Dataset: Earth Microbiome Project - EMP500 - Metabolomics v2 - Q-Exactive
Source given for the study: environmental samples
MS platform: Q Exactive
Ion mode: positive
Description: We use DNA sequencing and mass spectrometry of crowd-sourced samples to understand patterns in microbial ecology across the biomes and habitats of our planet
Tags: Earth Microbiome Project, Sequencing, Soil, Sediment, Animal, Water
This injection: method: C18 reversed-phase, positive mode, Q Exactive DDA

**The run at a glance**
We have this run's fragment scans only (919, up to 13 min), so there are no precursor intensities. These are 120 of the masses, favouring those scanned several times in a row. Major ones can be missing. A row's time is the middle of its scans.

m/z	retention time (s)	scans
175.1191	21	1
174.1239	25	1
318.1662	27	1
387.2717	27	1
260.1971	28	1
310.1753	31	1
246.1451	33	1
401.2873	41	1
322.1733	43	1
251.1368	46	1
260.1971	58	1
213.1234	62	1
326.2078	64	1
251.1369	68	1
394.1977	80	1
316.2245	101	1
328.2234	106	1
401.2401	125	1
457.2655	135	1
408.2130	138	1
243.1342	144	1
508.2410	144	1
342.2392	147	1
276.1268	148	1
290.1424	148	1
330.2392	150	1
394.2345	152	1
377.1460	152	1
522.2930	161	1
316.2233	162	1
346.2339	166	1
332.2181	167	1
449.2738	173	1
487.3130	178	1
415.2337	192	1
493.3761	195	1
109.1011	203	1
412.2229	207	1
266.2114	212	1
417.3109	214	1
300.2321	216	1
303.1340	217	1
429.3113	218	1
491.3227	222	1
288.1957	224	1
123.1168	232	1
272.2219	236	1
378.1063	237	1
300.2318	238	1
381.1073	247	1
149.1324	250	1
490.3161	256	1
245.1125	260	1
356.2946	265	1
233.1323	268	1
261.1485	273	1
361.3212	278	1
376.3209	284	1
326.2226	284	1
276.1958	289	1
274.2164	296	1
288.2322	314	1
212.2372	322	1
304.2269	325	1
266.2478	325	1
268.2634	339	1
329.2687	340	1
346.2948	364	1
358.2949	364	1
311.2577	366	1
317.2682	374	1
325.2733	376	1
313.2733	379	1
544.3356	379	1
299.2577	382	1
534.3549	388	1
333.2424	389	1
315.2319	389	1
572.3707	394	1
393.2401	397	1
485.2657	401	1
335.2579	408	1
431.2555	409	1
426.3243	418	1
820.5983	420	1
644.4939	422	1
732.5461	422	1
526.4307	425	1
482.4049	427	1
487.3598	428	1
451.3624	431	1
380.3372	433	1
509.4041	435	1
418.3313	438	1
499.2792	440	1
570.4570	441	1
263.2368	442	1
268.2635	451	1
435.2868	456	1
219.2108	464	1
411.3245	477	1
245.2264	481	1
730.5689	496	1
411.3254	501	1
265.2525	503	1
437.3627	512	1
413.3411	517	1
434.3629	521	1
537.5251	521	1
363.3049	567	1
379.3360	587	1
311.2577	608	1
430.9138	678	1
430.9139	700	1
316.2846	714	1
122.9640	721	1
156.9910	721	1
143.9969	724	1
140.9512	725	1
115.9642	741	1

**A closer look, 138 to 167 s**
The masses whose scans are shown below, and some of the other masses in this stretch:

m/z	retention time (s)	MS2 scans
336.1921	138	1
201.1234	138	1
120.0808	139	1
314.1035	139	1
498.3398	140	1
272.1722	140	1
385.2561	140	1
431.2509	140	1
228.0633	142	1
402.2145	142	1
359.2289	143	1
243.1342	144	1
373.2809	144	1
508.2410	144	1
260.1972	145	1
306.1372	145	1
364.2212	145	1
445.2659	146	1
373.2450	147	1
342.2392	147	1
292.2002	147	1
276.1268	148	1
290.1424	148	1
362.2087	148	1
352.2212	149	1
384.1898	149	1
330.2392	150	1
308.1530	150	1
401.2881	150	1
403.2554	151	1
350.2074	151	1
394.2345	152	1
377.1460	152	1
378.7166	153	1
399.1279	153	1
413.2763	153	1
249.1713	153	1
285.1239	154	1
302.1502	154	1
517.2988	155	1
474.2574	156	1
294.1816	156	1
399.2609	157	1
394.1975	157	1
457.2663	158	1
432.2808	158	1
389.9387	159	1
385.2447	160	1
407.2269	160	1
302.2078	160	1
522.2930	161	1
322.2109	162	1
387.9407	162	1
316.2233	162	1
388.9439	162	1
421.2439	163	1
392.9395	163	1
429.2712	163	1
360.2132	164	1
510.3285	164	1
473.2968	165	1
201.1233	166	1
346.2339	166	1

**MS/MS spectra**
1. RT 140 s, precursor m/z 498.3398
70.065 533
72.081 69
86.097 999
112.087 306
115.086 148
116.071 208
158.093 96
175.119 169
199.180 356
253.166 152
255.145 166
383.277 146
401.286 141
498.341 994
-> C23H44N7O5+; most likely C23H43N7O5 as [M+H]+. No structure assigned. Likely class: Polypeptides.
Fragment ions:
  70.065 C4H8N+
  72.081 C4H10N+
  86.097 C5H12N+
  112.087 C5H10N3+
  115.086 C5H11N2O+
  116.071 C5H10NO2+
  158.093 C6H12N3O2+
  175.119 C6H15N4O2+
  199.180 C11H23N2O+
  253.166 C12H21N4O2+
  255.145 C11H19N4O3+
  383.277 C18H35N6O3+
  401.286 C18H37N6O4+
  498.341 C23H44N7O5+ precursor

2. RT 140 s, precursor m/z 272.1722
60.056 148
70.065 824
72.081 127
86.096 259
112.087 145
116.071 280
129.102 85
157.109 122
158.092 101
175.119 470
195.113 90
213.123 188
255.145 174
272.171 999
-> C11H22N5O3+; most likely C11H21N5O3 as [M+H]+. No structure assigned. Likely class: Carboxylic acids and derivatives.
Fragment ions:
  70.065 C4H8N+
  72.081 C4H10N+
  86.096 C5H12N+
  112.087 C5H10N3+
  116.071 C5H10NO2+
  129.102 C6H13N2O+
  157.109 C6H13N4O+
  158.092 C6H12N3O2+
  175.119 C6H15N4O2+
  195.113 C10H15N2O2+
  213.123 C10H17N2O3+
  255.145 C11H19N4O3+
  272.171 C11H22N5O3+ precursor

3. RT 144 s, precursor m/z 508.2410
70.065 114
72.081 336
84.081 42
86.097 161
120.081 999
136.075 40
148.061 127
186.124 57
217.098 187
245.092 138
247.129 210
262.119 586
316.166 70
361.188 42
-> Tentative composition C23H34N5O8+.
Fragment ions:
  70.065 C4H8N+
  72.081 C4H10N+
  84.081 C5H10N+
  86.097 C5H12N+
  120.081 C8H10N+
  148.061 C5H10NO4+
  186.124 C8H16N3O2+
  217.098 C12H13N2O2+
  245.092 C13H13N2O3+
  247.129 C10H19N2O5+
  262.119 C13H16N3O3+
  316.166 C17H22N3O3+

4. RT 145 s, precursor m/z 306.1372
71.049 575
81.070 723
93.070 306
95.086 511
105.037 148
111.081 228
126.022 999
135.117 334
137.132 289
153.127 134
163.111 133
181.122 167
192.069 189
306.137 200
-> C13H24NO5S+; most likely C13H23NO5S as [M+H]+. No structure assigned.
Fragment ions:
  71.049 C4H7O+
  81.070 C6H9+
  93.070 C7H9+
  95.086 C7H11+
  105.037 C4H9OS+
  111.081 C7H11O+
  126.022 C2H8NO3S+
  135.117 C10H15+
  137.132 C10H17+
  153.127 C10H17O+
  163.111 C11H15O+
  181.122 C11H17O2+
  192.069 C7H14NO3S+
  306.137 C13H24NO5S+ precursor

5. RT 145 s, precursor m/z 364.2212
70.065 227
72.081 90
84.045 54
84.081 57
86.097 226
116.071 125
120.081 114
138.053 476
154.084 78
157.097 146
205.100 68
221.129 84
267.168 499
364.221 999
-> C17H31N3NaO4+; most likely C17H31N3O4 as [M+Na]+. No structure assigned.
Possible structures for C17H31N3O4 [M+Na]+ (probability):
  0.06 Ile-Leu-Pro, CCC(C)C(N)C(=O)NC(CC(C)C)C(=O)N1CCCC1C(=O)O
  0.05 Ile-Ile-Pro, CCC(C)C(N)C(=O)NC(C(=O)N1CCCC1C(=O)O)C(C)CC
  0.89 other
Fragment ions:
  70.065 C4H8N+
  72.081 C4H10N+
  84.045 C4H6NO+
  84.081 C5H10N+
  86.097 C5H12N+
  116.071 C5H10NO2+
  120.081 C8H10N+
  138.053 C5H9NNaO2+
  154.084 C6H13NNaO2+
  157.097 C7H13N2O2+
  221.129 C12H17N2O2+
  267.168 C12H24N2NaO3+
  364.221 C17H31N3NaO4+ precursor

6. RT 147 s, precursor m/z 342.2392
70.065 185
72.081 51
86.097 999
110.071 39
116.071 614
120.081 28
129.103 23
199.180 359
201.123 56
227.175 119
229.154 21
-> Comes out with scan 5, and the two masses fit one molecule, C17H31N3O4, as [M+Na]+ there and [M+H]+ here. [M+H]+ of C17H31N3O4; a weak lead is Ile-Ile-Pro, CCC(C)C(N)C(=O)NC(C(=O)N1CCCC1C(=O)O)C(C)CC or something close to it. Likely class: Carboxylic acids and derivatives.
Possible structures for C17H31N3O4 [M+H]+ (probability):
  0.25 Ile-Ile-Pro, CCC(C)C(N)C(=O)NC(C(=O)N1CCCC1C(=O)O)C(C)CC
  0.08 Ile-Leu-Pro, CCC(C)C(N)C(=O)NC(CC(C)C)C(=O)N1CCCC1C(=O)O
  0.05 Leu-Ile-Pro, CCC(C)C(NC(=O)C(N)CC(C)C)C(=O)N1CCCC1C(=O)O
  0.05 Leu-Leu-Pro, CC(C)CC(N)C(=O)NC(CC(C)C)C(=O)N1CCCC1C(=O)O
  0.57 other
Fragment ions:
  70.065 C4H8N+
  72.081 C4H10N+
  86.097 C5H12N+
  116.071 C5H10NO2+
  199.180 C11H23N2O+
  201.123 C9H17N2O3+
  227.175 C12H23N2O2+

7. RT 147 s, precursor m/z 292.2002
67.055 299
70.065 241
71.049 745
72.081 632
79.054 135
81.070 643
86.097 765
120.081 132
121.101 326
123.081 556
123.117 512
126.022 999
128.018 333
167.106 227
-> Small ions: 123.117 C9H15+, 123.081 C8H11O+, 121.101 C9H13+, 120.081 C8H10N+, 86.097 C5H12N+, 81.070 C6H9+, 79.054 C6H7+, 72.081 C4H10N+, 71.049 C4H7O+, 70.065 C4H8N+, 67.055 C5H7+. Possible markers: 86.097 (leucine or isoleucine immonium), 70.065 (proline immonium).

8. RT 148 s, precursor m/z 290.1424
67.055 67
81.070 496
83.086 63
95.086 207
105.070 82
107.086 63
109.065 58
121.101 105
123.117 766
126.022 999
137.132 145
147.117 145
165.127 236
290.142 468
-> Composition C13H24NO4S+; not identified further.
Fragment ions:
  67.055 C5H7+
  81.070 C6H9+
  83.086 C6H11+
  95.086 C7H11+
  105.070 C8H9+
  107.086 C8H11+
  109.065 C7H9O+
  121.101 C9H13+
  123.117 C9H15+
  126.022 C2H8NO3S+
  137.132 C10H17+
  147.117 C11H15+
  165.127 C11H17O+
  290.142 C13H24NO4S+ precursor

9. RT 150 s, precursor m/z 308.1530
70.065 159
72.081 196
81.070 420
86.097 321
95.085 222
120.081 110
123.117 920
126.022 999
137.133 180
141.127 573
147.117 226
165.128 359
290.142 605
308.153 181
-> Tentatively the lipid FA 11:1;O amide of taurine (C13H25NO5S, [M+H]+).
Fragment ions:
  70.065 C4H8N+
  72.081 C4H10N+
  81.070 C6H9+
  86.097 C5H12N+
  95.085 C7H11+
  120.081 C8H10N+
  123.117 C9H15+
  126.022 C2H8NO3S+
  137.133 C10H17+
  141.127 C9H17O+
  147.117 C11H15+
  165.128 C11H17O+
  290.142 C13H24NO4S+
  308.153 C13H26NO5S+ precursor

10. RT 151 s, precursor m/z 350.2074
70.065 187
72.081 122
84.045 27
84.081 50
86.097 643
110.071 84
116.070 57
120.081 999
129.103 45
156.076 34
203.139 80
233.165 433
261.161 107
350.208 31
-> [M+H]+ of C18H27N3O4; a weak lead is Phe-Ile-Ala, CCC(C)C(NC(=O)C(N)Cc1ccccc1)C(=O)NC(C)C(=O)O or something close to it. Likely class: Polypeptides.
Possible structures for C18H27N3O4 [M+H]+ (probability):
  0.06 Phe-Ile-Ala, CCC(C)C(NC(=O)C(N)Cc1ccccc1)C(=O)NC(C)C(=O)O
  0.06 Leu-Phe-Ala, CC(C)CC(N)C(=O)NC(Cc1ccccc1)C(=O)NC(C)C(=O)O
  0.04 Ile-Phe-Ala, CCC(C)C(N)C(=O)NC(Cc1ccccc1)C(=O)NC(C)C(=O)O
  0.03 Phe-Ala-Ile, CCC(C)C(NC(=O)C(C)NC(=O)C(N)Cc1ccccc1)C(=O)O
  0.81 other
Fragment ions:
  70.065 C4H8N+
  72.081 C4H10N+
  84.081 C5H10N+
  86.097 C5H12N+
  110.071 C5H8N3+
  116.070 C5H10NO2+
  120.081 C8H10N+
  129.103 C6H13N2O+
  203.139 C9H19N2O3+
  233.165 C14H21N2O+
  261.161 C15H21N2O2+
  350.208 C18H28N3O4+ precursor

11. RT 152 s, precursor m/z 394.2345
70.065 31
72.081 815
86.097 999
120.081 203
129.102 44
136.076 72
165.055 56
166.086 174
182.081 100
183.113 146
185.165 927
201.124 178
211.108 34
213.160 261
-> [M+H]+ of C20H31N3O5; a weak lead is Leu-Val-Tyr, CC(C)CC(N)C(=O)NC(C(=O)NC(Cc1ccc(O)cc1)C(=O)O)C(C)C or something close to it. Likely class: Polypeptides.
Possible structures for C20H31N3O5 [M+H]+ (probability):
  0.41 Leu-Val-Tyr, CC(C)CC(N)C(=O)NC(C(=O)NC(Cc1ccc(O)cc1)C(=O)O)C(C)C
  0.12 Ile-Val-Tyr, CCC(C)C(N)C(=O)NC(C(=O)NC(Cc1ccc(O)cc1)C(=O)O)C(C)C
  0.47 other
Fragment ions:
  72.081 C4H10N+
  86.097 C5H12N+
  120.081 C8H10N+
  129.102 C6H13N2O+
  136.076 C8H10NO+
  165.055 C9H9O3+
  166.086 C9H12NO2+
  182.081 C9H12NO3+
  183.113 C9H15N2O2+
  185.165 C10H21N2O+
  201.124 C9H17N2O3+
  213.160 C11H21N2O2+

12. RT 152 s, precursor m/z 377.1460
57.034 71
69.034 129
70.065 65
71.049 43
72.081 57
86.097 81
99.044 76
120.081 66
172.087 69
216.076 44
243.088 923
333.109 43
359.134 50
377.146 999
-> Tentative: Riboflavin (C17H20N4O6, [M+H]+), Cc1cc2nc3c(=O)[nH]c(=O)nc-3n(CC(O)C(O)C(O)CO)c2cc1C, or a close isomer. Compound class: Organoheterocyclic compounds / Pteridines and derivatives.
Fragment ions:
  57.034 C3H5O+
  69.034 C4H5O+
  71.049 C4H7O+
  99.044 C5H7O2+
  172.087 C10H10N3+
  216.076 C11H10N3O2+
  243.088 C12H11N4O2+
  359.134 C17H19N4O5+
  377.146 C17H21N4O6+ precursor

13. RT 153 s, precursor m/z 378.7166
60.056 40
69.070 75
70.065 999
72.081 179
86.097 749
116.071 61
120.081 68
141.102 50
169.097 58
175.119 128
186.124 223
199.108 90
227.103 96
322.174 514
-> Small ions: 169.097 C8H13N2O2+, 120.081 C8H10N+, 116.071 C5H10NO2+, 86.097 C5H12N+, 72.081 C4H10N+, 70.065 C4H8N+, 69.070 C5H9+. Possible markers: 86.097 (leucine or isoleucine immonium), 70.065 (proline immonium).

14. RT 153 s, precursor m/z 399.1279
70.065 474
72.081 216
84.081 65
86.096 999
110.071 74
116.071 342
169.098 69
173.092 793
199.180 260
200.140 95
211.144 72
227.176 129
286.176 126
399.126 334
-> Appears at about the same time as scan 12, and the two masses fit one molecule, C17H20N4O6, as [M+H]+ there and [M+Na]+ here. Tentatively Riboflavin, Cc1cc2nc3c(=O)[nH]c(=O)nc-3n(CC(O)C(O)C(O)CO)c2cc1C (C17H20N4O6, [M+Na]+). Likely class: Pteridines and derivatives. Another ion of the same compound would help confirm this.
Fragment ions:
  70.065 C4H8N+
  72.081 C4H10N+
  84.081 C5H10N+
  86.096 C5H12N+
  110.071 C5H8N3+
  116.071 C5H10NO2+
  169.098 C8H13N2O2+
  173.092 C7H13N2O3+
  399.126 C17H20N4NaO6+ precursor

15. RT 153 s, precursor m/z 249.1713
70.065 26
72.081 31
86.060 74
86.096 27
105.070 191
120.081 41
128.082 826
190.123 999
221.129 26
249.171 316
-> Ranked ion formulas (unconfirmed): C13H21N4O+, score 0.76. Top candidate: [M+H]+ of C13H20N4O. Assuming C13H21N4O+: assigned product ions: 190.123 C12H16NO+, 128.082 C5H10N3O+, 120.081 C8H10N+, 105.070 C8H9+, 86.060 C4H8NO+.

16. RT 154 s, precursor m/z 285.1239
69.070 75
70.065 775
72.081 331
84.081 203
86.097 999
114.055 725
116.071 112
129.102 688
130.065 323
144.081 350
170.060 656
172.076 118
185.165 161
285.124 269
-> Composition C16H17N2O3+; not identified further.
Fragment ions:
  69.070 C5H9+
  70.065 C4H8N+
  72.081 C4H10N+
  84.081 C5H10N+
  114.055 C5H8NO2+
  116.071 C5H10NO2+
  130.065 C9H8N+
  144.081 C10H10N+
  170.060 C11H8NO+
  172.076 C11H10NO+
  285.124 C16H17N2O3+ precursor

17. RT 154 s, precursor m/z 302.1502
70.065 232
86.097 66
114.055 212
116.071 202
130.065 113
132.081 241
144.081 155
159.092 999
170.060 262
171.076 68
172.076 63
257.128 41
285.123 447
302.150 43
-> [M+H]+ of C16H19N3O3. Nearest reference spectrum trp-pro, NC(Cc1c[nH]c2ccccc12)C(=O)N1CCCC1C(=O)O; the fit is partial, so an isomer is as likely. Compound class: Organic acids and derivatives > Carboxylic acids and derivatives.
Fragment ions:
  132.081 C9H10N+
  144.081 C10H10N+
  159.092 C10H11N2+
  170.060 C11H8NO+
  257.128 C15H17N2O2+
  285.123 C16H17N2O3+
  302.150 C16H20N3O3+ precursor

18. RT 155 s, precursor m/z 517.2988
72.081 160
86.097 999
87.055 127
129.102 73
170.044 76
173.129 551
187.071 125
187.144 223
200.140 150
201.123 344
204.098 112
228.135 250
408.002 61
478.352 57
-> Small ions: 173.129 C8H17N2O2+, 129.102 C6H13N2O+, 87.055 C3H7N2O+, 86.097 C5H12N+, 72.081 C4H10N+. Possible markers: 86.097 (leucine or isoleucine immonium).

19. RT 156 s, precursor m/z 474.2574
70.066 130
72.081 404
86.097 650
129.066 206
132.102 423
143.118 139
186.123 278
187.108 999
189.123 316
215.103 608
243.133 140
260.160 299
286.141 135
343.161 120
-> Small ions: 132.102 C6H14NO2+, 129.066 C5H9N2O2+, 86.097 C5H12N+, 72.081 C4H10N+, 70.066 C4H8N+. Possible markers: 86.097 (leucine or isoleucine immonium).

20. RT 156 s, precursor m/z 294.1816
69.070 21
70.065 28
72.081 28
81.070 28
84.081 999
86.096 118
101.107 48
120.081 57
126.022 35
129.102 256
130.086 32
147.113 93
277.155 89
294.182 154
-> [M+H]+ of C15H23N3O3; a weak lead is Lysylphenylalanine, NCCCCC(N)C(=O)NC(Cc1ccccc1)C(=O)O or something close to it. Likely class: Carboxylic acids and derivatives.
Possible structures for C15H23N3O3 [M+H]+ (probability):
  0.46 Lysylphenylalanine, NCCCCC(N)C(=O)NC(Cc1ccccc1)C(=O)O
  0.06 phenylalanyllysine, NCCCCC(NC(=O)C(N)Cc1ccccc1)C(=O)O
  0.48 other
Fragment ions:
  84.081 C5H10N+
  86.096 C5H12N+
  101.107 C5H13N2+
  120.081 C8H10N+
  129.102 C6H13N2O+
  147.113 C6H15N2O2+
  277.155 C15H21N2O3+
  294.182 C15H24N3O3+ precursor

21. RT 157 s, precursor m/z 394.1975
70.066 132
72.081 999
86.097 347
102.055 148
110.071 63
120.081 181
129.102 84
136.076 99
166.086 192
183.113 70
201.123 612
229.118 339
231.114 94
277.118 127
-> [M+H]+ of C19H27N3O6; a weak lead is Val-Glu-Phe, CC(C)C(N)C(=O)NC(CCC(=O)O)C(=O)NC(Cc1ccccc1)C(=O)O or something close to it. Likely class: Carboxylic acids and derivatives.
Fragment ions:
  70.066 C4H8N+
  72.081 C4H10N+
  86.097 C5H12N+
  102.055 C4H8NO2+
  110.071 C5H8N3+
  120.081 C8H10N+
  129.102 C6H13N2O+
  136.076 C8H10NO+
  166.086 C9H12NO2+
  183.113 C9H15N2O2+
  201.123 C9H17N2O3+
  229.118 C10H17N2O4+
  231.114 C13H15N2O2+
  277.118 C14H17N2O4+

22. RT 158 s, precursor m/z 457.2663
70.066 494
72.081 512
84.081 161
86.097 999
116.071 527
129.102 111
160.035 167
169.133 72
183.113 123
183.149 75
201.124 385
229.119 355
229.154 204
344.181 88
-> C21H37N4O7+; most likely C21H36N4O7 as [M+H]+. No structure assigned.
Fragment ions:
  70.066 C4H8N+
  72.081 C4H10N+
  84.081 C5H10N+
  86.097 C5H12N+
  116.071 C5H10NO2+
  129.102 C6H13N2O+
  160.035 C4H6N3O4+
  169.133 C9H17N2O+
  183.113 C9H15N2O2+
  183.149 C10H19N2O+
  201.124 C9H17N2O3+
  229.119 C10H17N2O4+
  229.154 C11H21N2O3+
  344.181 C15H26N3O6+

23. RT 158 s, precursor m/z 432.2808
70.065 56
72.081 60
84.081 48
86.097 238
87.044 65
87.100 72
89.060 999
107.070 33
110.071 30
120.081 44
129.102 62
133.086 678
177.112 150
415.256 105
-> Composition C18H42NO10+; not identified further. Likely class: Organooxygen compounds.
Fragment ions:
  87.044 C4H7O2+
  89.060 C4H9O2+
  133.086 C6H13O3+
  177.112 C8H17O4+
  415.256 C18H39O10+

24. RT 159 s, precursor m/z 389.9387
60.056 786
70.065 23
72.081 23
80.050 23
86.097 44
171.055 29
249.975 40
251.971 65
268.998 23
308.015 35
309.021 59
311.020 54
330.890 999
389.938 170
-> Tentative composition C11H12Br2N5O+. The selected precursor is its M+2 isotope peak.

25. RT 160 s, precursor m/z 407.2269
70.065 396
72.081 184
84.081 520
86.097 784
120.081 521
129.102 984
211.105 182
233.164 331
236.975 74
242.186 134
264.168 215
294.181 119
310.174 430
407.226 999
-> Small ions: 129.102 C6H13N2O+, 120.081 C8H10N+, 86.097 C5H12N+, 84.081 C5H10N+, 72.081 C4H10N+, 70.065 C4H8N+. Possible markers: 120.081 (phenylalanine immonium), 86.097 (leucine or isoleucine immonium), 84.081 (lysine or pipecolate immonium).

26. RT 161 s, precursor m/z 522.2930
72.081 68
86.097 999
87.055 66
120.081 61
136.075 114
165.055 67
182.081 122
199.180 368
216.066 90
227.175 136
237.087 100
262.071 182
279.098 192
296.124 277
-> C25H40N5O7+; most likely C25H39N5O7 as [M+H]+. No structure assigned. Likely class: Polypeptides.
Fragment ions:
  72.081 C4H10N+
  86.097 C5H12N+
  87.055 C3H7N2O+
  120.081 C8H10N+
  136.075 C8H10NO+
  165.055 C9H9O3+
  182.081 C9H12NO3+
  199.180 C11H23N2O+
  216.066 C12H10NO3+
  227.175 C12H23N2O2+
  237.087 C11H13N2O4+
  262.071 C13H12NO5+
  279.098 C13H15N2O5+
  296.124 C13H18N3O5+

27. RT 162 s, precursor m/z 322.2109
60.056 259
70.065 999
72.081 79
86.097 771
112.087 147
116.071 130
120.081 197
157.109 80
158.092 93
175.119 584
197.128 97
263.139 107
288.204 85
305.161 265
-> Tentative composition C17H28N3O3+. A better scan would help confirm this.
Fragment ions:
  70.065 C4H8N+
  72.081 C4H10N+
  86.097 C5H12N+
  112.087 C5H10N3+
  116.071 C5H10NO2+
  120.081 C8H10N+
  158.092 C6H12N3O2+
  197.128 C10H17N2O2+
  263.139 C14H19N2O3+

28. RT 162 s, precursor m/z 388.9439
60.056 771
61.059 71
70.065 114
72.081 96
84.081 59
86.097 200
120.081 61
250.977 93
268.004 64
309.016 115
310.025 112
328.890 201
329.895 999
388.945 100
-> Composition C11H12Br2N5O+; not identified further. The selected precursor is its M+1 isotope peak.

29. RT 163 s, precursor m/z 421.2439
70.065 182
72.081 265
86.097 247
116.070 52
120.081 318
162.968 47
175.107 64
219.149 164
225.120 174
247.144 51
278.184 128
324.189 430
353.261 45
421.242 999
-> Tentative composition C21H33N4O5+. A better scan would help confirm this.
Fragment ions:
  70.065 C4H8N+
  72.081 C4H10N+
  86.097 C5H12N+
  116.070 C5H10NO2+
  120.081 C8H10N+
  175.107 C7H15N2O3+
  219.149 C13H19N2O+
  225.120 C6H17N4O5+
  247.144 C14H19N2O2+
  421.242 C21H33N4O5+ precursor

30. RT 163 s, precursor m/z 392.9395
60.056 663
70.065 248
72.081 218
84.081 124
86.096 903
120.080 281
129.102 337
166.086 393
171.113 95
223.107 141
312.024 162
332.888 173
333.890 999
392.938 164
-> Small ions: 129.102 C6H13N2O+, 120.080 C8H10N+, 86.096 C5H12N+, 84.081 C5H10N+, 72.081 C4H10N+, 70.065 C4H8N+. Possible markers: 120.080 (phenylalanine immonium), 86.096 (leucine or isoleucine immonium), 70.065 (proline immonium).

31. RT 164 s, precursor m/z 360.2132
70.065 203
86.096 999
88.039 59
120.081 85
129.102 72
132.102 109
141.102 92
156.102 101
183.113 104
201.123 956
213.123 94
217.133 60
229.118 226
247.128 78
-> C16H30N3O6+; most likely C16H29N3O6 as [M+H]+. No structure assigned.
Possible structures for C16H29N3O6 [M+H]+ (probability):
  0.13 Ile-Asp-Ile, CCC(C)C(N)C(=O)NC(CC(=O)O)C(=O)NC(C(=O)O)C(C)CC
  0.08 Leu-Asp-Ile, CCC(C)C(NC(=O)C(CC(=O)O)NC(=O)C(N)CC(C)C)C(=O)O
  0.06 Ile-Asp-Leu, CCC(C)C(N)C(=O)NC(CC(=O)O)C(=O)NC(CC(C)C)C(=O)O
  0.06 Leu-Asp-Leu, CC(C)CC(N)C(=O)NC(CC(=O)O)C(=O)NC(CC(C)C)C(=O)O
  0.67 other
Fragment ions:
  70.065 C4H8N+
  86.096 C5H12N+
  88.039 C3H6NO2+
  120.081 C8H10N+
  129.102 C6H13N2O+
  132.102 C6H14NO2+
  141.102 C7H13N2O+
  156.102 C8H14NO2+
  183.113 C9H15N2O2+
  201.123 C9H17N2O3+
  213.123 C10H17N2O3+
  217.133 C13H17N2O+
  229.118 C10H17N2O4+
  247.128 C10H19N2O5+

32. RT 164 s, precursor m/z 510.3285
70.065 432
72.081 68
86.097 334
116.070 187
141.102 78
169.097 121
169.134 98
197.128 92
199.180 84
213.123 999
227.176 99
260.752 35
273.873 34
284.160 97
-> C25H44N5O6+; most likely C25H43N5O6 as [M+H]+. No structure assigned. Likely class: Polypeptides.
Possible structures for C25H43N5O6 [M+H]+ (probability):
  0.06 CC(C)CC(N)C(=O)NC(CC(C)C)C(=O)NC(C)C(=O)N1CCCC1C(=O)N1CCCC1C(=O)O (in silico)
  0.03 CCC(C)C(N)C(=O)NC(C(=O)NC(C)C(=O)N1CCCC1C(=O)N1CCCC1C(=O)O)C(C)CC (in silico)
  0.03 CCC(C)C(NC(=O)C(N)CC(C)C)C(=O)NC(C)C(=O)N1CCCC1C(=O)N1CCCC1C(=O)O (in silico)
  0.88 other
Fragment ions:
  70.065 C4H8N+
  72.081 C4H10N+
  86.097 C5H12N+
  116.070 C5H10NO2+
  141.102 C7H13N2O+
  169.097 C8H13N2O2+
  169.134 C9H17N2O+
  197.128 C10H17N2O2+
  199.180 C11H23N2O+
  213.123 C10H17N2O3+
  227.176 C12H23N2O2+
  284.160 C13H22N3O4+

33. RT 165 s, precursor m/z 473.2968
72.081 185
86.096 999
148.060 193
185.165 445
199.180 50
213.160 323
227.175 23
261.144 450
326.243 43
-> C22H41N4O7+; most likely C22H40N4O7 as [M+H]+. No structure assigned.
Fragment ions:
  72.081 C4H10N+
  86.096 C5H12N+
  148.060 C5H10NO4+
  185.165 C10H21N2O+
  199.180 C11H23N2O+
  213.160 C11H21N2O2+
  261.144 C11H21N2O5+
  326.243 C17H32N3O3+

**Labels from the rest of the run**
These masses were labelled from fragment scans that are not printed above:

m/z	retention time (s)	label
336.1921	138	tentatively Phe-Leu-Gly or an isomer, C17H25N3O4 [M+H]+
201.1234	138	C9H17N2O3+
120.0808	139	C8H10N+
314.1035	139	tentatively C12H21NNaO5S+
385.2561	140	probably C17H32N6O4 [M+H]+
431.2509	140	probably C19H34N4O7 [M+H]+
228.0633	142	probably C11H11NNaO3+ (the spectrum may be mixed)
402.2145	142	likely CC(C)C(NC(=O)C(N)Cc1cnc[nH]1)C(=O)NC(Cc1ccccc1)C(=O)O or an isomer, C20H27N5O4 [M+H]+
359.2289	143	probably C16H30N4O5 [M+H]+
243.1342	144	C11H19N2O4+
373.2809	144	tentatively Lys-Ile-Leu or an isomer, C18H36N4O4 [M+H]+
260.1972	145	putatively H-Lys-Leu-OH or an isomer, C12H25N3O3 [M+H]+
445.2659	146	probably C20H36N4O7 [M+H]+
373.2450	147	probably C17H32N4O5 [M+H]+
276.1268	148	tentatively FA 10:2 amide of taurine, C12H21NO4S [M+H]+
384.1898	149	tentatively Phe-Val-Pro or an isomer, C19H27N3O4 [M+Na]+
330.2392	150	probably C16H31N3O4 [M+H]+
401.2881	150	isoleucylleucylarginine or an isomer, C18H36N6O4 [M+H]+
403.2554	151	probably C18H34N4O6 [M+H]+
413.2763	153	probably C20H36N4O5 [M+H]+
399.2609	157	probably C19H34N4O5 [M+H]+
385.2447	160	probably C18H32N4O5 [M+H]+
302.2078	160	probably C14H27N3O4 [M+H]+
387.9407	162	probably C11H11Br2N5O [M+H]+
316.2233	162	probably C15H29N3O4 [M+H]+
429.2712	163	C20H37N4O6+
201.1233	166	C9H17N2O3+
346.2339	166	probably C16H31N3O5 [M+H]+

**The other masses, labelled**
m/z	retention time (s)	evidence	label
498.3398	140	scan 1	probably C23H43N7O5 [M+H]+
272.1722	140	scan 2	probably C11H21N5O3 [M+H]+
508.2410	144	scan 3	tentatively C23H34N5O8+
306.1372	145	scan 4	probably C13H23NO5S [M+H]+
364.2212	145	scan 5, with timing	probably [M+Na]+ of the molecule that gives 342.2392 (tentatively Ile-Ile-Pro or an isomer)
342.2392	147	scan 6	tentatively Ile-Ile-Pro or an isomer, C17H31N3O4 [M+H]+
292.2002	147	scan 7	unknown
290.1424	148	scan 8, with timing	probably [M+H-H2O]+ of the molecule that gives 308.1530 (tentatively FA 11:1;O amide of taurine)
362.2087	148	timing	probably [M+H]+ of the molecule that gives 384.1898 (tentatively Phe-Val-Pro or an isomer)
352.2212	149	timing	probably [M+Na]+ of the molecule that gives 330.2392 (C16H31N3O4)
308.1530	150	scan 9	tentatively FA 11:1;O amide of taurine, C13H25NO5S [M+H]+
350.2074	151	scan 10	tentatively Phe-Ile-Ala or an isomer, C18H27N3O4 [M+H]+
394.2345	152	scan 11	tentatively Leu-Val-Tyr or an isomer, C20H31N3O5 [M+H]+
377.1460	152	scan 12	tentatively Riboflavin or an isomer, C17H20N4O6 [M+H]+
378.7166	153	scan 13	unknown
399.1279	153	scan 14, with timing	probably [M+Na]+ of the molecule that gives 377.1460 (tentatively Riboflavin or an isomer)
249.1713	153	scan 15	unknown
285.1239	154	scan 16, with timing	probably [M+H-NH3]+ of the molecule that gives 302.1502 (tentatively trp-pro or an isomer)
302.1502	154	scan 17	tentatively trp-pro or an isomer, C16H19N3O3 [M+H]+
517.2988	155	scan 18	unknown
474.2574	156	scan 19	unknown
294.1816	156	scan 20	tentatively Lysylphenylalanine or an isomer, C15H23N3O3 [M+H]+
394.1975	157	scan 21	tentatively Val-Glu-Phe or an isomer, C19H27N3O6 [M+H]+
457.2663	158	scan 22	probably C21H36N4O7 [M+H]+
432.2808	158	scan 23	C18H42NO10+
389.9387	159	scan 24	perhaps an isotope peak of C11H12Br2N5O+
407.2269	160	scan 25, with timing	probably [M+Na]+ of the molecule that gives 385.2447 (C18H32N4O5)
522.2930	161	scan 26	probably C25H39N5O7 [M+H]+
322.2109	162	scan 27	tentatively C17H28N3O3+
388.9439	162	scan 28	perhaps an isotope peak of C11H12Br2N5O+
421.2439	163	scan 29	tentatively C21H33N4O5+
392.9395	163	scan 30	unknown
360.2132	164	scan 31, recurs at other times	probably C16H29N3O6 [M+H]+ (perhaps background, or a peak's tail)
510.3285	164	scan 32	probably C25H43N5O6 [M+H]+
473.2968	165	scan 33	probably C22H40N4O7 [M+H]+

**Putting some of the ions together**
- At 147 s, 2 masses probably come from one molecule, tentatively Ile-Ile-Pro or an isomer (C17H31N3O4): 342.2392 [M+H]+ and 364.2212 [M+Na]+.
- At 149 s, 2 masses probably come from one molecule, tentatively Phe-Val-Pro or an isomer (C19H27N3O4): 384.1898 [M+Na]+ and 362.2087 [M+H]+.
- At 150 s, 2 masses probably come from one molecule, C16H31N3O4: 330.2392 [M+H]+ and 352.2212 [M+Na]+.
- At 150 s, 2 masses probably come from one molecule, tentatively FA 11:1;O amide of taurine (C13H25NO5S): 308.1530 [M+H]+ and 290.1424 [M+H-H2O]+.
- At 152 s, 2 masses probably come from one molecule, tentatively Riboflavin or an isomer (C17H20N4O6): 377.1460 [M+H]+ and 399.1279 [M+Na]+.
- At 154 s, 2 masses probably come from one molecule, tentatively trp-pro or an isomer (C16H19N3O3): 302.1502 [M+H]+ and 285.1239 [M+H-NH3]+.
- At 160 s, 2 masses probably come from one molecule, C18H32N4O5: 385.2447 [M+H]+ and 407.2269 [M+Na]+.